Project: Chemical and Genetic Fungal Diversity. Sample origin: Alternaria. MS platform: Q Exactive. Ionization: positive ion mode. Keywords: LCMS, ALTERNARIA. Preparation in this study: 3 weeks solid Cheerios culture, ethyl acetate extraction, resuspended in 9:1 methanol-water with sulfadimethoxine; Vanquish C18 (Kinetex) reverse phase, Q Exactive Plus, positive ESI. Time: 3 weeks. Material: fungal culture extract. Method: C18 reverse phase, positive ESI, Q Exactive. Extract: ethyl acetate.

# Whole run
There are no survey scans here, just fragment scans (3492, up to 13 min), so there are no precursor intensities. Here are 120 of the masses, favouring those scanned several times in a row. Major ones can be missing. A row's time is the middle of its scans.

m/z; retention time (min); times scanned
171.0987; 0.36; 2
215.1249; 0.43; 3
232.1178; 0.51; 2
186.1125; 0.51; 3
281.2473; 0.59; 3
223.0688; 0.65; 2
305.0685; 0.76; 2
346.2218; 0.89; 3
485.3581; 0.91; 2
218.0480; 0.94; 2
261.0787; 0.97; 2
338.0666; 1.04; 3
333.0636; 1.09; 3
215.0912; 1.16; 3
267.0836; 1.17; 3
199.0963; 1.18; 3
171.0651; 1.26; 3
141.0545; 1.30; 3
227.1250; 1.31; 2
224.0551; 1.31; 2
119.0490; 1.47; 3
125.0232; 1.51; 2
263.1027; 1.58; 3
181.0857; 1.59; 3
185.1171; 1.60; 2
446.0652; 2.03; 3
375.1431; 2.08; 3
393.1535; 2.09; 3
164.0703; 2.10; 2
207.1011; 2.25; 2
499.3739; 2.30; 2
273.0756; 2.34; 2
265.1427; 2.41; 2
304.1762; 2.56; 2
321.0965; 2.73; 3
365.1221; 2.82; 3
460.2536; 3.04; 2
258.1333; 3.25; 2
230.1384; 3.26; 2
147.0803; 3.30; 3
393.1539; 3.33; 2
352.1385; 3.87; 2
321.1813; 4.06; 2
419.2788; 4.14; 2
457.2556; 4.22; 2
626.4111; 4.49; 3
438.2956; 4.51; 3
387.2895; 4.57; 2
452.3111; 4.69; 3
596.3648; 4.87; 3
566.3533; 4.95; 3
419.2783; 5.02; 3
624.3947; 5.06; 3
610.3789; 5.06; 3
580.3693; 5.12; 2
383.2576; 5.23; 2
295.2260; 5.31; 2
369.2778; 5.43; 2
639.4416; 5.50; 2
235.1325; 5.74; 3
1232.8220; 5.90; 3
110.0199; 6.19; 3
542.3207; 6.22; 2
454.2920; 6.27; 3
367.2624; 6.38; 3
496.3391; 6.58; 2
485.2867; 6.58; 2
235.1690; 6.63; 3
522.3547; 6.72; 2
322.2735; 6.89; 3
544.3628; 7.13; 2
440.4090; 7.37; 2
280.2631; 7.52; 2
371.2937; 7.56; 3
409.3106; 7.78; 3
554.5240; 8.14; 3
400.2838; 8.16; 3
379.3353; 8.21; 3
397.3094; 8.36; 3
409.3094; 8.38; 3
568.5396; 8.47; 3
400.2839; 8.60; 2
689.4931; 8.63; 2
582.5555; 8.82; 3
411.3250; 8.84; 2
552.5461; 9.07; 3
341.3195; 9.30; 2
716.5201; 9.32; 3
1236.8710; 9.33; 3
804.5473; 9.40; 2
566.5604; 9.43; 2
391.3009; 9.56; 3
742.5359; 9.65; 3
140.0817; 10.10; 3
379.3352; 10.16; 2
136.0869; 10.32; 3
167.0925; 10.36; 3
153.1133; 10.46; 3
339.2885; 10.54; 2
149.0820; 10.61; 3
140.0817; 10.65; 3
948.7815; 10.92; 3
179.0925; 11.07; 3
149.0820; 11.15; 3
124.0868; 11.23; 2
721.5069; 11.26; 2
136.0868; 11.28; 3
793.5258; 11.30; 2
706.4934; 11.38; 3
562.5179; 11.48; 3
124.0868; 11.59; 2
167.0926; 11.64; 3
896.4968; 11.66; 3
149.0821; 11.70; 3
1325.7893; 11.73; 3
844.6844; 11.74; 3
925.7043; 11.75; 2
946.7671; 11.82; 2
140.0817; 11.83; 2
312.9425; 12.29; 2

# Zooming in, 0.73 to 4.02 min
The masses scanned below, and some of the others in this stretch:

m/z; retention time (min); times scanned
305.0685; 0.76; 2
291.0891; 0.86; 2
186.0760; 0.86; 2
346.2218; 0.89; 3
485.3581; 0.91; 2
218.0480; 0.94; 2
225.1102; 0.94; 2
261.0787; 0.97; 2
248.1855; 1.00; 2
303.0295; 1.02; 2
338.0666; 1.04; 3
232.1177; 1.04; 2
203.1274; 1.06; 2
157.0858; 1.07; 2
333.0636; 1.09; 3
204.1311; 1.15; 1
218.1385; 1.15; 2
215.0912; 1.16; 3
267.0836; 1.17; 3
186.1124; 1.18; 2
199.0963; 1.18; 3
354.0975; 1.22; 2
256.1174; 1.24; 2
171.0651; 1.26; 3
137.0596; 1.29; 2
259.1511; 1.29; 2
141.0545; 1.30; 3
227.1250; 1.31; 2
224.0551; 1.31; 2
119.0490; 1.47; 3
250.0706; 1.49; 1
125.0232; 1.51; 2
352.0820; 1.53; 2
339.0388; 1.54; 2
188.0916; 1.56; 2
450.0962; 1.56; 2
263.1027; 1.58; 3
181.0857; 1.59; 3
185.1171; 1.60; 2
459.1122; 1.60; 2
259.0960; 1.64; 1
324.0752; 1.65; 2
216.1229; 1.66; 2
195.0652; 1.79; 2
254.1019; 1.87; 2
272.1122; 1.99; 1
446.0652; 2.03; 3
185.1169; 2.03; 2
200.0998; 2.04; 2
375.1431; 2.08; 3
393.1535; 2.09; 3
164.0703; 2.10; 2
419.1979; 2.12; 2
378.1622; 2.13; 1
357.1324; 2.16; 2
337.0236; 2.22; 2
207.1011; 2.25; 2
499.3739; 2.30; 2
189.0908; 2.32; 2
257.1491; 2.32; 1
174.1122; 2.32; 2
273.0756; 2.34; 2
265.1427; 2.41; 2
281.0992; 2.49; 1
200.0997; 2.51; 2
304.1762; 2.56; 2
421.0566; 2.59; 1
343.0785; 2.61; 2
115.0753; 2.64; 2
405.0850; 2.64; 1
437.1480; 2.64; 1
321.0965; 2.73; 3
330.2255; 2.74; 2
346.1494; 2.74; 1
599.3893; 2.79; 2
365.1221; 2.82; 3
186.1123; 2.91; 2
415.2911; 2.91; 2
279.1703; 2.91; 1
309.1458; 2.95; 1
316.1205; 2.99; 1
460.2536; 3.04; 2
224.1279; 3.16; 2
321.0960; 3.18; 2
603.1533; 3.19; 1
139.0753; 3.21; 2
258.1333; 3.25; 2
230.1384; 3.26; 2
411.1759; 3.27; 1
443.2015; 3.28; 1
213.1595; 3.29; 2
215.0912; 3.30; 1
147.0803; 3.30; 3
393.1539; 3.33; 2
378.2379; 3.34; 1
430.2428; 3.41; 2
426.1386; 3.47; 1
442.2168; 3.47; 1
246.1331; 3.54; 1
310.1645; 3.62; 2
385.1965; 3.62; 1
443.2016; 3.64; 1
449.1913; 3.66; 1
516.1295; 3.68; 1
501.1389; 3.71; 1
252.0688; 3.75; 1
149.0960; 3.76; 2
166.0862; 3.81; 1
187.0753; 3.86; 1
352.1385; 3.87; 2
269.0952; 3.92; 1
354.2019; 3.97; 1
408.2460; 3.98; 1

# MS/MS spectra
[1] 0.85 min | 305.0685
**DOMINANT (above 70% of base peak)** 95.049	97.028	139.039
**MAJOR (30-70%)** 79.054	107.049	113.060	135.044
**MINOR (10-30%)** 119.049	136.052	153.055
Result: C12H17O7S+; most likely C12H16O7S as [M+H]+. No structure assigned. Another ion of the same compound would help confirm this. Confidence 0.86.
Annotated peaks:
  m/z 153.055 C8H9O3+ (loss of C4H8O4S)
  m/z 139.039 C7H7O3+ (loss of C5H10O4S)
  m/z 136.052 C8H8O2+•
  m/z 135.044 C8H7O2+ (loss of C4H10O5S)
  m/z 119.049 C8H7O+ (loss of C4H10O6S)
  m/z 113.060 C6H9O2+ (loss of C6H8O5S)
  m/z 107.049 C7H7O+ (loss of C5H10O6S)
  m/z 97.028 C5H5O2+
  m/z 95.049 C6H7O+
  m/z 79.054 C6H7+

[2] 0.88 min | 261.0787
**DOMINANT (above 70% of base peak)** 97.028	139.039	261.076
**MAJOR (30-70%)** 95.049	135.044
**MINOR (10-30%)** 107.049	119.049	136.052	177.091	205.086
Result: Best formula C11H16O5S as [M+H]+; not identified further.
Annotated peaks:
  m/z 261.076 precursor
  m/z 177.091 C11H13O2+
  m/z 139.039 C7H7O3+ (loss of C4H10O2S)
  m/z 136.052 C8H8O2+•
  m/z 135.044 C8H7O2+
  m/z 119.049 C8H7O+
  m/z 107.049 C7H7O+ (loss of C4H10O4S)
  m/z 97.028 C5H5O2+ (loss of C6H12O3S)
  m/z 95.049 C6H7O+ (loss of C5H10O4S)

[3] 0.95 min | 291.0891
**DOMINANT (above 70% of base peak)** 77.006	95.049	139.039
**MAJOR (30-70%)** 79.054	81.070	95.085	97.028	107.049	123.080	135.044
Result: C12H19O6S+; most likely C12H18O6S as [M+H]+. No structure assigned. Confidence 0.75.
Annotated peaks:
  m/z 139.039 C7H7O3+ (loss of C5H12O3S)
  m/z 135.044 C8H7O2+
  m/z 123.080 C8H11O+ (loss of C4H8O5S)
  m/z 107.049 C7H7O+ (loss of C5H12O5S)
  m/z 97.028 C5H5O2+ (loss of C7H14O4S)
  m/z 95.085 C7H11+ (loss of C5H8O6S)
  m/z 95.049 C6H7O+ (loss of C6H12O5S)
  m/z 81.070 C6H9+
  m/z 79.054 C6H7+
  m/z 77.006 C2H5OS+

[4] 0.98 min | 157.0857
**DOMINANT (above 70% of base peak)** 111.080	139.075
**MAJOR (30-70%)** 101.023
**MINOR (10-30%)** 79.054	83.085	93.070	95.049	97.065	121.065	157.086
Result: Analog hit: Terrein | CC=CC1=CC(=O)C(O)C1O | [M+H]+ | delta +2.0157 | +H2. Formula C8H12O3, [M+H]+. The scaffold is a hypothesis.
Annotated peaks:
  m/z 157.086 precursor
  m/z 139.075 C8H11O2+ (loss of H2O)
  m/z 121.065 C8H9O+ (loss of 2 H2O)
  m/z 111.080 C7H11O+ (loss of CH2O2)
  m/z 97.065 C6H9O+ (loss of C2H4O2)
  m/z 95.049 C6H7O+ (loss of C2H6O2)
  m/z 93.070 C7H9+ (loss of CH2O2 + H2O)
  m/z 83.085 C6H11+ (loss of C2H2O3)
  m/z 79.054 C6H7+ (loss of C2H6O3)

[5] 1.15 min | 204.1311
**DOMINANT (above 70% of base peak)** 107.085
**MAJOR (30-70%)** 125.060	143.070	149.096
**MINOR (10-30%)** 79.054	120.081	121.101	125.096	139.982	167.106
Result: No confident formula. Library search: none.

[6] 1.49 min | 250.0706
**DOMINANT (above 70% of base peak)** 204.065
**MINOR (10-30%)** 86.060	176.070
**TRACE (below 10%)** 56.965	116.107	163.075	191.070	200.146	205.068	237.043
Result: C12H12NO5+; most likely C12H11NO5 as [M+H]+. No structure assigned. Confidence 0.78.
Annotated peaks:
  m/z 204.065 C11H10NO3+ (loss of CH2O2)
  m/z 191.070 C11H11O3+ (loss of CHNO2)
  m/z 176.070 C10H10NO2+ (loss of C2H2O3)
  m/z 163.075 C10H11O2+ (loss of C2HNO3)
  m/z 86.060 C4H8NO+ (loss of C8H4O4)

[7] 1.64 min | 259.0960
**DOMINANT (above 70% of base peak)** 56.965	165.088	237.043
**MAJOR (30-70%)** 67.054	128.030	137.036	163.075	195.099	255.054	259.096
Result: Ion formula C15H15O4+; adduct and structure open. A better scan would help confirm this.

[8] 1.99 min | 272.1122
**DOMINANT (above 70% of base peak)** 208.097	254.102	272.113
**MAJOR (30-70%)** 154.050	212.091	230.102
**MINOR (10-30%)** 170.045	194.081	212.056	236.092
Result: C12H18NO6+; most likely C12H17NO6 as [M+H]+. No structure assigned. Confidence 0.82.
Annotated peaks:
  m/z 272.113 precursor
  m/z 254.102 C12H16NO5+ (loss of H2O)
  m/z 236.092 C12H14NO4+ (loss of 2 H2O)
  m/z 230.102 C10H16NO5+ (loss of C2H2O)
  m/z 212.091 C10H14NO4+ (loss of C2H4O2)
  m/z 212.056 C9H10NO5+ (loss of C3H8O)
  m/z 208.097 C11H14NO3+ (loss of CH2O2 + H2O)
  m/z 194.081 C10H12NO3+ (loss of C2H6O3)
  m/z 170.045 C7H8NO4+ (loss of C5H10O2)
  m/z 154.050 C7H8NO3+ (loss of C5H10O3)

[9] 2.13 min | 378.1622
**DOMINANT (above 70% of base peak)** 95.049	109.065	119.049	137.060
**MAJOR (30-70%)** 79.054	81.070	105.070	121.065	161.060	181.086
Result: By mass alone: 137.060 C8H9O2+, 121.065 C8H9O+, 109.065 C7H9O+, 105.070 C8H9+, 95.049 C6H7O+, 81.070 C6H9+, 79.054 C6H7+. No confident formula. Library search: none.

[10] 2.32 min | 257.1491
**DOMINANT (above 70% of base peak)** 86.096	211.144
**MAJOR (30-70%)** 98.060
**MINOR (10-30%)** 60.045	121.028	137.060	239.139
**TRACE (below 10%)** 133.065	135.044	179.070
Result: C12H21N2O4+; most likely C12H20N2O4 as [M+H]+. No structure assigned. Confidence 0.99.
Annotated peaks:
  m/z 239.139 C12H19N2O3+ (loss of H2O)
  m/z 211.144 C11H19N2O2+ (loss of CH2O2)
  m/z 179.070 C10H11O3+
  m/z 137.060 C8H9O2+ (loss of C4H12N2O2)
  m/z 135.044 C8H7O2+
  m/z 133.065 C9H9O+
  m/z 121.028 C7H5O2+
  m/z 98.060 C5H8NO+ (loss of C7H13NO3)
  m/z 86.096 C5H12N+ (loss of C7H9NO4)
  m/z 60.045 C2H6NO+ (loss of C10H15NO3)

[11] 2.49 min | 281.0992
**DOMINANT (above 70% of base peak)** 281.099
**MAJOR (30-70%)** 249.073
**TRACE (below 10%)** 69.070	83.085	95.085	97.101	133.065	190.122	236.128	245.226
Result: C12H18NaO6+; most likely C12H18O6 as [M+Na]+. No structure assigned. Confidence 0.92.
Annotated peaks:
  m/z 281.099 precursor
  m/z 249.073 C11H14NaO5+ (loss of CH4O)
  m/z 133.065 C9H9O+
  m/z 97.101 C7H13+ (loss of C5H5NaO6)
  m/z 95.085 C7H11+ (loss of C5H7NaO6)
  m/z 83.085 C6H11+ (loss of C6H7NaO6)
  m/z 69.070 C5H9+

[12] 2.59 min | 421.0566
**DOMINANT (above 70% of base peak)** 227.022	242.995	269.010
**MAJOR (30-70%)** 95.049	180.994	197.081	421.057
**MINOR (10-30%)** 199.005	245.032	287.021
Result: By mass alone: 95.049 C6H7O+. No confident formula. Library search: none.

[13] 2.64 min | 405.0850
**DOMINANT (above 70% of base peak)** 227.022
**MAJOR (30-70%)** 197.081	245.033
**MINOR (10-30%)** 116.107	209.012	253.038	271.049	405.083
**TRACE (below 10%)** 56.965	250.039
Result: By mass alone: 116.107 C6H14NO+. No confident formula. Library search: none.

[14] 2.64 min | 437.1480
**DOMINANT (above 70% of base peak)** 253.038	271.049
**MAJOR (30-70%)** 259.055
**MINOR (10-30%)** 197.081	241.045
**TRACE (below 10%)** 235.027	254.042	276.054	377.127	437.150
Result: Formula only (level 4): C17H18F2N8O4, [M+H]+.
Annotated peaks:
  m/z 437.150 precursor
  m/z 377.127 C15H15F2N8O2+ (loss of C2H4O2)
  m/z 276.054 C8H8F2N5O4+ (loss of C9H11N3)
  m/z 197.081 C10H13O4+

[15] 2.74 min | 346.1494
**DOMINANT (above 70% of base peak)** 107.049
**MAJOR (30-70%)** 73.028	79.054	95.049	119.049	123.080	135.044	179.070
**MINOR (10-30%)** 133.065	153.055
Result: C15H24NO8+; most likely C15H20O8 as [M+NH4]+. No structure assigned. Confidence 0.99.
Annotated peaks:
  m/z 179.070 C10H11O3+ (loss of C5H13NO5)
  m/z 153.055 C8H9O3+ (loss of C7H15NO5)
  m/z 135.044 C8H7O2+
  m/z 133.065 C9H9O+
  m/z 123.080 C8H11O+
  m/z 119.049 C8H7O+
  m/z 107.049 C7H7O+
  m/z 95.049 C6H7O+
  m/z 79.054 C6H7+
  m/z 73.028 C3H5O2+

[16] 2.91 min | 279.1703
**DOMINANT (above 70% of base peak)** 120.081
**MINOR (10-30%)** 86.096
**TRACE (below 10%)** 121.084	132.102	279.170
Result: [M+H]+ of H-Phe-Leu-OH (C15H22N2O3); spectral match. CC(C)CC(NC(=O)C(N)Cc1ccccc1)C(=O)O Alternative with the same formula: Phenylalanylisoleucine (CCC(C)C(NC(=O)C(N)Cc1ccccc1)C(=O)O).
Annotated peaks:
  m/z 279.170 precursor
  m/z 132.102 C6H14NO2+ (loss of C9H9NO)
  m/z 120.081 C8H10N+ (loss of C7H13NO3)
  m/z 86.096 C5H12N+ (loss of C10H11NO3)

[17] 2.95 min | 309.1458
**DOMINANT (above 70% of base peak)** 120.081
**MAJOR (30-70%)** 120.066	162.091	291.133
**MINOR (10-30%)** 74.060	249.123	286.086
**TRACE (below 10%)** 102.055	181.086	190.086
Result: By mass alone: 120.081 C8H10N+, 120.066 C4H10NO3+, 102.055 C4H8NO2+, 74.060 C3H8NO+. No confident formula. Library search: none.

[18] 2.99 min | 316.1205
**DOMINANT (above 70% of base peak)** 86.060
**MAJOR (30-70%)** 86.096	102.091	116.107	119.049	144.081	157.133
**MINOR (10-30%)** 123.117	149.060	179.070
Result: C14H22NO5S+; most likely C14H21NO5S as [M+H]+. No structure assigned. Confidence 0.80.
Annotated peaks:
  m/z 179.070 C10H11O3+ (loss of C4H11NO2S)
  m/z 149.060 C9H9O2+ (loss of C5H13NO3S)
  m/z 144.081 C10H10N+
  m/z 123.117 C9H15+ (loss of C5H7NO5S)
  m/z 119.049 C8H7O+ (loss of C6H15NO4S)
  m/z 116.107 C6H14NO+
  m/z 102.091 C5H12NO+
  m/z 86.096 C5H12N+
  m/z 86.060 C4H8NO+

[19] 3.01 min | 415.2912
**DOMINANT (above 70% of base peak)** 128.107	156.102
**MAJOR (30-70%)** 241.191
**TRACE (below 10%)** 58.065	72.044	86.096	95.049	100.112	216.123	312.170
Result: By mass alone: 156.102 C8H14NO2+, 128.107 C7H14NO+, 100.112 C6H14N+, 95.049 C6H7O+, 86.096 C5H12N+, 58.065 C3H8N+. Candidate ion formulas, none certain: C20H39N4O5+ 0.11. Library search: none.

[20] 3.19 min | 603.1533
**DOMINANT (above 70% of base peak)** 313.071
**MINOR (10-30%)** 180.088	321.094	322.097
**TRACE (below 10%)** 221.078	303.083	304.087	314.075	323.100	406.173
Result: Tentative composition C24H36NaO12S2+. Another ion of the same compound would help confirm this. Confidence 0.72.
Annotated peaks:
  m/z 322.097 C23H14O2+•
  m/z 221.078 C10H14NaO4+

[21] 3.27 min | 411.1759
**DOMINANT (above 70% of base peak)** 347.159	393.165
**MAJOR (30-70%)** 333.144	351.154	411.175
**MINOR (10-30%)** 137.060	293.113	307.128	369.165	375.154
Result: C19H27N2O8+ fits the precursor's mass; [M+H]+ of C19H26N2O8. Structure not assigned.
Annotated peaks:
  m/z 411.175 precursor
  m/z 393.165 C19H25N2O7+ (loss of H2O)
  m/z 375.154 C19H23N2O6+ (loss of 2 H2O)
  m/z 369.165 C17H25N2O7+ (loss of C2H2O)
  m/z 351.154 C17H23N2O6+ (loss of C2H4O2)
  m/z 347.159 C18H23N2O5+ (loss of CH2O2 + H2O)
  m/z 333.144 C17H21N2O5+ (loss of C2H6O3)
  m/z 307.128 C15H19N2O5+ (loss of C4H8O3)
  m/z 293.113 C14H17N2O5+ (loss of C5H10O3)
  m/z 137.060 C8H9O2+

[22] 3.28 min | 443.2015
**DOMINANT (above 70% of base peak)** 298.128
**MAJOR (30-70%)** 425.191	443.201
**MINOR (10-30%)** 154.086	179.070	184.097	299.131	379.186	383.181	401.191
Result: C20H31N2O9+; most likely C20H30N2O9 as [M+H]+. No structure assigned. Confidence 0.80.
Annotated peaks:
  m/z 443.201 precursor
  m/z 425.191 C20H29N2O8+ (loss of H2O)
  m/z 401.191 C18H29N2O8+ (loss of C2H2O)
  m/z 383.181 C18H27N2O7+ (loss of C2H4O2)
  m/z 379.186 C19H27N2O6+ (loss of CH2O2 + H2O)
  m/z 298.128 C14H20NO6+ (loss of C6H11NO3)
  m/z 184.097 C9H14NO3+
  m/z 179.070 C10H11O3+
  m/z 154.086 C8H12NO2+

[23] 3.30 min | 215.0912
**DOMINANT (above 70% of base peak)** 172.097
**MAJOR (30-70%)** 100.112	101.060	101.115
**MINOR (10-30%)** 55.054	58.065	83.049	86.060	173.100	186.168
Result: Ion formula C10H15O5+; adduct and structure open. A better scan would help confirm this.

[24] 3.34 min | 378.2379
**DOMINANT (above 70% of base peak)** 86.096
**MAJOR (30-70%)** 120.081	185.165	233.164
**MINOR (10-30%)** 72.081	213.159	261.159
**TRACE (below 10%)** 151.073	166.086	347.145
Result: C20H32N3O4+; most likely C20H31N3O4 as [M+H]+. No structure assigned. Confidence 0.98.
Structure candidates for C20H31N3O4 [M+H]+, most likely first:
  Ile-Phe-Val, CCC(C)C(N)C(=O)NC(Cc1ccccc1)C(=O)NC(C(=O)O)C(C)C: 0.23
  Leu-Phe-Val, CC(C)CC(N)C(=O)NC(Cc1ccccc1)C(=O)NC(C(=O)O)C(C)C: 0.05
  Leu-Val-Phe, CC(C)CC(N)C(=O)NC(C(=O)NC(Cc1ccccc1)C(=O)O)C(C)C: 0.04
  none of these: 0.68
Annotated peaks:
  m/z 261.159 C15H21N2O2+ (loss of C5H11NO2)
  m/z 233.164 C14H21N2O+ (loss of C6H11NO3)
  m/z 213.159 C11H21N2O2+ (loss of C9H11NO2)
  m/z 185.165 C10H21N2O+ (loss of C10H11NO3)
  m/z 166.086 C9H12NO2+
  m/z 120.081 C8H10N+
  m/z 86.096 C5H12N+
  m/z 72.081 C4H10N+

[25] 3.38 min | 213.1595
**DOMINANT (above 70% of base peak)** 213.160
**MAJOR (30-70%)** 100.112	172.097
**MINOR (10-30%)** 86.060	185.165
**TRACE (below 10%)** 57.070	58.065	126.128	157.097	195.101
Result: C11H21N2O2+; most likely C11H20N2O2 as [M+H]+. No structure assigned. Confidence 0.95. Class: Carboxylic acids and derivatives.
Annotated peaks:
  m/z 213.160 precursor
  m/z 185.165 C10H21N2O+ (loss of CO)
  m/z 157.097 C7H13N2O2+ (loss of C4H8)
  m/z 126.128 C8H16N+ (loss of C3H5NO2)
  m/z 100.112 C6H14N+ (loss of C5H7NO2)
  m/z 86.060 C4H8NO+ (loss of C7H13NO)
  m/z 58.065 C3H8N+ (loss of C8H13NO2)
  m/z 57.070 C4H9+ (loss of C7H12N2O2)

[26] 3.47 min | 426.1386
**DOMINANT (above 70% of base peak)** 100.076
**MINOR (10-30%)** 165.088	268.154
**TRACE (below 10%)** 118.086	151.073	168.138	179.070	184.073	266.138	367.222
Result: By mass alone: 168.138 C10H18NO+, 118.086 C5H12NO2+, 100.076 C5H10NO+. No confident formula. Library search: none.

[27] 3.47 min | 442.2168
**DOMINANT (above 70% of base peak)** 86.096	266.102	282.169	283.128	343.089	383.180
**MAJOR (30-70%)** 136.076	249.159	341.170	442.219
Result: C20H32N3O8+; most likely C20H31N3O8 as [M+H]+. No structure assigned. Confidence 0.93.
Annotated peaks:
  m/z 442.219 precursor
  m/z 383.180 C18H27N2O7+ (loss of C2H5NO)
  m/z 341.170 C16H25N2O6+ (loss of C4H7NO2)
  m/z 283.128 C13H19N2O5+ (loss of C7H13NO3)
  m/z 282.169 C15H24NO4+ (loss of C5H8N2O4)
  m/z 266.102 C13H16NO5+ (loss of C7H16N2O3)
  m/z 249.159 C14H21N2O2+ (loss of C6H11NO6)
  m/z 136.076 C8H10NO+
  m/z 86.096 C5H12N+

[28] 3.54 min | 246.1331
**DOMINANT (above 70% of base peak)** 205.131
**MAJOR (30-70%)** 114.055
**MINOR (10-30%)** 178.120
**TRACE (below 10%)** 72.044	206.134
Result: C11H20NO5+; most likely C11H19NO5 as [M+H]+. No structure assigned. Confidence 0.94. Class: Carboxylic acids and derivatives.
Annotated peaks:
  m/z 114.055 C5H8NO2+ (loss of C6H12O3)
  m/z 72.044 C3H6NO+ (loss of C8H14O4)

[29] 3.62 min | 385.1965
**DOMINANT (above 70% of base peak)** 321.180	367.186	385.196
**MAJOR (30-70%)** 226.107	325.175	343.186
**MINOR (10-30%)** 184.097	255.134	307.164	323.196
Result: C18H29N2O7+; most likely C18H28N2O7 as [M+H]+. No structure assigned. Confidence 0.94.
Annotated peaks:
  m/z 385.196 precursor
  m/z 367.186 C18H27N2O6+ (loss of H2O)
  m/z 343.186 C16H27N2O6+ (loss of C2H2O)
  m/z 325.175 C16H25N2O5+ (loss of C2H4O2)
  m/z 323.196 C17H27N2O4+ (loss of CH2O3)
  m/z 321.180 C17H25N2O4+ (loss of CH2O2 + H2O)
  m/z 307.164 C16H23N2O4+ (loss of C2H6O3)
  m/z 255.134 C12H19N2O4+ (loss of C6H10O3)
  m/z 226.107 C11H16NO4+ (loss of C7H13NO3)
  m/z 184.097 C9H14NO3+

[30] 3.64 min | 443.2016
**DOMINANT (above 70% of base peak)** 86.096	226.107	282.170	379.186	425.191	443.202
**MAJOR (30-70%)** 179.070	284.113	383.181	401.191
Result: C20H31N2O9+; most likely C20H30N2O9 as [M+H]+. No structure assigned. Confidence 0.78.
Annotated peaks:
  m/z 443.202 precursor
  m/z 425.191 C20H29N2O8+ (loss of H2O)
  m/z 401.191 C18H29N2O8+ (loss of C2H2O)
  m/z 383.181 C18H27N2O7+ (loss of C2H4O2)
  m/z 379.186 C19H27N2O6+ (loss of CH2O2 + H2O)
  m/z 284.113 C13H18NO6+ (loss of C7H13NO3)
  m/z 282.170 C15H24NO4+ (loss of C5H7NO5)
  m/z 226.107 C11H16NO4+
  m/z 179.070 C10H11O3+
  m/z 86.096 C5H12N+

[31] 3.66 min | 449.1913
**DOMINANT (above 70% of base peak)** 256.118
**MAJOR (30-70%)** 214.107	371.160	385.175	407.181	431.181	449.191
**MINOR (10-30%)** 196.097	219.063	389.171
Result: C22H29N2O8+; most likely C22H28N2O8 as [M+H]+. No structure assigned. Confidence 0.85.
Annotated peaks:
  m/z 449.191 precursor
  m/z 431.181 C22H27N2O7+ (loss of H2O)
  m/z 407.181 C20H27N2O7+ (loss of C2H2O)
  m/z 389.171 C20H25N2O6+ (loss of C2H4O2)
  m/z 385.175 C21H25N2O5+ (loss of CH2O2 + H2O)
  m/z 371.160 C20H23N2O5+ (loss of C2H6O3)
  m/z 256.118 C12H18NO5+ (loss of C10H11NO3)
  m/z 214.107 C10H16NO4+
  m/z 196.097 C10H14NO3+

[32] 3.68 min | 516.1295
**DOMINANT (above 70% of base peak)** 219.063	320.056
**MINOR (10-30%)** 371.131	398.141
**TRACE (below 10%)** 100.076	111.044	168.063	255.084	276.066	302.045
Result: By mass alone: 111.044 C6H7O2+, 100.076 C5H10NO+. No confident formula. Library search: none.

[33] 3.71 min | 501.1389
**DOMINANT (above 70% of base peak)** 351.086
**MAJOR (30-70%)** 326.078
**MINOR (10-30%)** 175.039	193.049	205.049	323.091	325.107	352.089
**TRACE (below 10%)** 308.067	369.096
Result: Ion formula C25H25O11+; adduct and structure open. Confidence 0.93.
Annotated peaks:
  m/z 369.096 C20H17O7+ (loss of C5H8O4)
  m/z 351.086 C20H15O6+ (loss of C5H10O5)
  m/z 326.078 C18H14O6+•
  m/z 325.107 C19H17O5+ (loss of C6H8O6)
  m/z 323.091 C19H15O5+ (loss of C6H10O6)
  m/z 205.049 C11H9O4+
  m/z 193.049 C10H9O4+
  m/z 175.039 C10H7O3+

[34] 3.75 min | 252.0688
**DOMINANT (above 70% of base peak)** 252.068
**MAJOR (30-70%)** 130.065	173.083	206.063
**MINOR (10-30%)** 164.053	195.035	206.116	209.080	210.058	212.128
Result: Ion formula C12H14NO3S+; adduct and structure open. Confidence 0.97.
Annotated peaks:
  m/z 252.068 precursor
  m/z 210.058 C10H12NO2S+ (loss of C2H2O)
  m/z 206.063 C11H12NOS+ (loss of CH2O2)
  m/z 195.035 C9H9NO2S+•
  m/z 173.083 C11H11NO+•
  m/z 164.053 C9H10NS+ (loss of C3H4O3)
  m/z 130.065 C9H8N+ (loss of C3H6O3S)

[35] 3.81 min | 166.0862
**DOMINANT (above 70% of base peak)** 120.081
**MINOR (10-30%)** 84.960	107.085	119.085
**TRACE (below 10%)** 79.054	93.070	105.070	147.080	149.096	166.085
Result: C9H12NO2+; most likely C9H11NO2 as [M+H]+. No structure assigned. Confidence 0.89.
Structure candidates for C9H11NO2 [M+H]+, most likely first:
  Phenylalanine, NC(Cc1ccccc1)C(=O)O: 0.21
  none of these: 0.79
Annotated peaks:
  m/z 166.085 precursor
  m/z 120.081 C8H10N+ (loss of CH2O2)
  m/z 107.085 C8H11+ (loss of CHNO2)
  m/z 105.070 C8H9+ (loss of CH3NO2)
  m/z 93.070 C7H9+ (loss of C2H3NO2)
  m/z 79.054 C6H7+ (loss of C3H5NO2)

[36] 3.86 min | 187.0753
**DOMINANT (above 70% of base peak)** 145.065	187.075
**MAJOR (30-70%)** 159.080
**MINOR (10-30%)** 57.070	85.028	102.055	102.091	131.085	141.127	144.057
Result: Ion formula C12H11O2+; adduct and structure open. Confidence 1.00.
Annotated peaks:
  m/z 187.075 precursor
  m/z 159.080 C11H11O+ (loss of CO)
  m/z 145.065 C10H9O+ (loss of C2H2O)
  m/z 144.057 C10H8O+•
  m/z 131.085 C10H11+ (loss of C2O2)
  m/z 85.028 C4H5O2+ (loss of C8H6)

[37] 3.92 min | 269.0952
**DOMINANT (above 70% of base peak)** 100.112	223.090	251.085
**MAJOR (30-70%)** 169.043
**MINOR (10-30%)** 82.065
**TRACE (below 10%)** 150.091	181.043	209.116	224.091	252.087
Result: C12H17N2O3S+; most likely C12H16N2O3S as [M+H]+. No structure assigned. Confidence 0.77.
Annotated peaks:
  m/z 251.085 C12H15N2O2S+ (loss of H2O)
  m/z 223.090 C11H15N2OS+ (loss of CH2O2)
  m/z 209.116 C12H17O3+ (loss of N2S)
  m/z 181.043 C8H9N2OS+ (loss of C4H8O2)
  m/z 169.043 C7H9N2OS+ (loss of C5H8O2)
  m/z 150.091 C9H12NO+ (loss of C3H5NO2S)
  m/z 100.112 C6H14N+ (loss of C6H3NO3S)
  m/z 82.065 C5H8N+ (loss of C7H9NO3S)

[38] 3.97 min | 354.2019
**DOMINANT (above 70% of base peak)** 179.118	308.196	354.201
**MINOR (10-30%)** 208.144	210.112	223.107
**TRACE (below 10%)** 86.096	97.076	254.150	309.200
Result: Formula C17H27N3O5 ([M+H]+), rings plus double bonds: 6. No structure assigned.
Annotated peaks:
  m/z 354.201 precursor
  m/z 308.196 C16H26N3O3+ (loss of CH2O2)
  m/z 254.150 C12H20N3O3+ (loss of C5H8O2)
  m/z 223.107 C11H15N2O3+ (loss of C6H13NO2)
  m/z 210.112 C11H16NO3+ (loss of C6H12N2O2)
  m/z 208.144 C11H18N3O+ (loss of C6H10O4)
  m/z 179.118 C10H15N2O+ (loss of C7H13NO4)
  m/z 97.076 C5H9N2+
  m/z 86.096 C5H12N+

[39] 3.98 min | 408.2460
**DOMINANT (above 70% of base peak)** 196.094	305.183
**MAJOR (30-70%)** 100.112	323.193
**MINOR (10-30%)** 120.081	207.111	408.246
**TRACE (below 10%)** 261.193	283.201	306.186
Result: C19H35N3NaO5+; most likely C19H35N3O5 as [M+Na]+. No structure assigned. Confidence 0.93.
Annotated peaks:
  m/z 408.246 precursor
  m/z 323.193 C15H28N2NaO4+ (loss of C4H7NO)
  m/z 305.183 C15H26N2NaO3+ (loss of C4H9NO2)
  m/z 283.201 C15H27N2O3+ (loss of C4H8NNaO2)
  m/z 261.193 C14H26N2NaO+ (loss of C5H9NO4)
  m/z 207.111 C9H16N2NaO2+
  m/z 196.094 C8H15NNaO3+
  m/z 120.081 C8H10N+
  m/z 100.112 C6H14N+

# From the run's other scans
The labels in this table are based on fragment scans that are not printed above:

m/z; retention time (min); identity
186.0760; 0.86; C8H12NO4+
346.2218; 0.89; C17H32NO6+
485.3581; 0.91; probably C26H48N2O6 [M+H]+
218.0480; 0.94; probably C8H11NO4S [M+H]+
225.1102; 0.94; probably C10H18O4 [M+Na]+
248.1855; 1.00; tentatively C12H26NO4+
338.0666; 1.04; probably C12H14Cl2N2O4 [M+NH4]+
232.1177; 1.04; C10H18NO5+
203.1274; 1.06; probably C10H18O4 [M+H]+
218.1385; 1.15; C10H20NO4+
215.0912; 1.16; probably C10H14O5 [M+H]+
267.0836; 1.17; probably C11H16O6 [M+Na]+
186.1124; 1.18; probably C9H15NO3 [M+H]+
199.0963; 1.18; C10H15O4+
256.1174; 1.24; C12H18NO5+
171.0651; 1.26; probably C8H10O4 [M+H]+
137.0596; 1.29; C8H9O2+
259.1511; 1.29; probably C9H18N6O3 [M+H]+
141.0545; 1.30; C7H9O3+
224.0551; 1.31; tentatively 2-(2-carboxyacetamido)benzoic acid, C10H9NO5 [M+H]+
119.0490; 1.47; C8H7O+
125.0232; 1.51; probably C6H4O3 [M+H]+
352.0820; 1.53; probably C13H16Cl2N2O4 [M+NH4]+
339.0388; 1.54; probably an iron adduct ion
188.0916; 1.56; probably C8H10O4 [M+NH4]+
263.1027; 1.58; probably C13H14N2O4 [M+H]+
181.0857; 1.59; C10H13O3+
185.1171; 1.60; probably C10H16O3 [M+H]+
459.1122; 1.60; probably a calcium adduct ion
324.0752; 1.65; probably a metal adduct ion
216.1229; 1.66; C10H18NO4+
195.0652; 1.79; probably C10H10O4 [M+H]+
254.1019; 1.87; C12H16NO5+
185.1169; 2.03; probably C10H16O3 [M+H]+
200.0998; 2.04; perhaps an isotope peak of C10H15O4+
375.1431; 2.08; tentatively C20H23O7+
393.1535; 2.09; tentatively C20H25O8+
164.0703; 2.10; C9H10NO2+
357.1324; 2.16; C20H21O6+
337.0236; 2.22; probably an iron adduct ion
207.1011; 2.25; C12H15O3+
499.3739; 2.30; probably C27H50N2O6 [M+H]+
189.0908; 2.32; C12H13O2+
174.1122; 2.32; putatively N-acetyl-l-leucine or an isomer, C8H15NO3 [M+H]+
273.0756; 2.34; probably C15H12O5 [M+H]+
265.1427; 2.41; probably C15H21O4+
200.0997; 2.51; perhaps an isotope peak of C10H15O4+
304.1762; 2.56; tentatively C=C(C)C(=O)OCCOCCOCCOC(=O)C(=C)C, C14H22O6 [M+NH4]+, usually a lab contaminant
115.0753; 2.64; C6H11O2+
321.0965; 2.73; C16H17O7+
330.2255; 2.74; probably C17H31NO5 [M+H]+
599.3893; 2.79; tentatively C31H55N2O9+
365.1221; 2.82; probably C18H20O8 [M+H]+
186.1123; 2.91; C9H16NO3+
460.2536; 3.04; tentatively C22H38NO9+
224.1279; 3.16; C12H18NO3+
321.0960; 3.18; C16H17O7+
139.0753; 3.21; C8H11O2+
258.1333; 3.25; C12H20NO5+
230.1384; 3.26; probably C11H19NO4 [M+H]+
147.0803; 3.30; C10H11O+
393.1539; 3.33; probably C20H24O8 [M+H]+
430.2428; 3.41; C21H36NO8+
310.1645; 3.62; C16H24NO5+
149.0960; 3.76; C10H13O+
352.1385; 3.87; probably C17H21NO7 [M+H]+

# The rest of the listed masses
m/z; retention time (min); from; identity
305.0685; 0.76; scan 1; probably C12H16O7S [M+H]+
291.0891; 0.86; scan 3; probably C12H18O6S [M+H]+
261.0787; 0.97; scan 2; probably C11H16O5S [M+H]+
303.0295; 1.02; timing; probably [M+H-H2O]+ of the molecule that gives 338.0666 (C12H14Cl2N2O4)
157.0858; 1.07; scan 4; probably C8H12O3 [M+H]+
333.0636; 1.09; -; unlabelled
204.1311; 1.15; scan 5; unlabelled
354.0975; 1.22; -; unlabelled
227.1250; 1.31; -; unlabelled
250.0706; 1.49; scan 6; probably C12H11NO5 [M+H]+
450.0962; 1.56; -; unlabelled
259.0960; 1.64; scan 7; probably C15H15O4+
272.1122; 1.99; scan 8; probably C12H17NO6 [M+H]+
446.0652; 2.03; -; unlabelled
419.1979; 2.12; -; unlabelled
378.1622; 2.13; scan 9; unlabelled
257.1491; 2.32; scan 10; probably C12H20N2O4 [M+H]+
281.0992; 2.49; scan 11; probably C12H18O6 [M+Na]+
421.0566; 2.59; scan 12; unlabelled
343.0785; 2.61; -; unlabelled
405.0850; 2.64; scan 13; unlabelled
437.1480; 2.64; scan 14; probably C17H18F2N8O4 [M+H]+
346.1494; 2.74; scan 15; probably C15H20O8 [M+NH4]+
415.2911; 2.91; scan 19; unlabelled
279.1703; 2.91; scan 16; putatively H-Phe-Leu-OH or an isomer, C15H22N2O3 [M+H]+
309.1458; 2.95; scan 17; unlabelled
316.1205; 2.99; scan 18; probably C14H21NO5S [M+H]+
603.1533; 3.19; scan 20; tentatively C24H36NaO12S2+
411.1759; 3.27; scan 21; probably C19H26N2O8 [M+H]+
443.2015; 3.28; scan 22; probably C20H30N2O9 [M+H]+
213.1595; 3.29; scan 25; probably C11H20N2O2 [M+H]+
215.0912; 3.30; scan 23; probably C10H15O5+
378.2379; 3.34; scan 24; probably C20H31N3O4 [M+H]+
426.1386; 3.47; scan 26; unlabelled
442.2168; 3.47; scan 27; probably C20H31N3O8 [M+H]+
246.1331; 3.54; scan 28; probably C11H19NO5 [M+H]+
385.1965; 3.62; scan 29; probably C18H28N2O7 [M+H]+
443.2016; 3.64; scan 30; probably C20H30N2O9 [M+H]+
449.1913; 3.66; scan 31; probably C22H28N2O8 [M+H]+
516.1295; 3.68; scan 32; unlabelled
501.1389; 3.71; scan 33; C25H25O11+
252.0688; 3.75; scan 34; C12H14NO3S+
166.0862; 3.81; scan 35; probably C9H11NO2 [M+H]+
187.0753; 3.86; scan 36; C12H11O2+
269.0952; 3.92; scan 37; probably C12H16N2O3S [M+H]+
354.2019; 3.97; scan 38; probably C17H27N3O5 [M+H]+
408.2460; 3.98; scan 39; probably C19H35N3O5 [M+Na]+

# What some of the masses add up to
- At 1.04 min, 2 masses probably come from one molecule, C12H14Cl2N2O4: 338.0666 [M+NH4]+ and 303.0295 [M+H-H2O]+.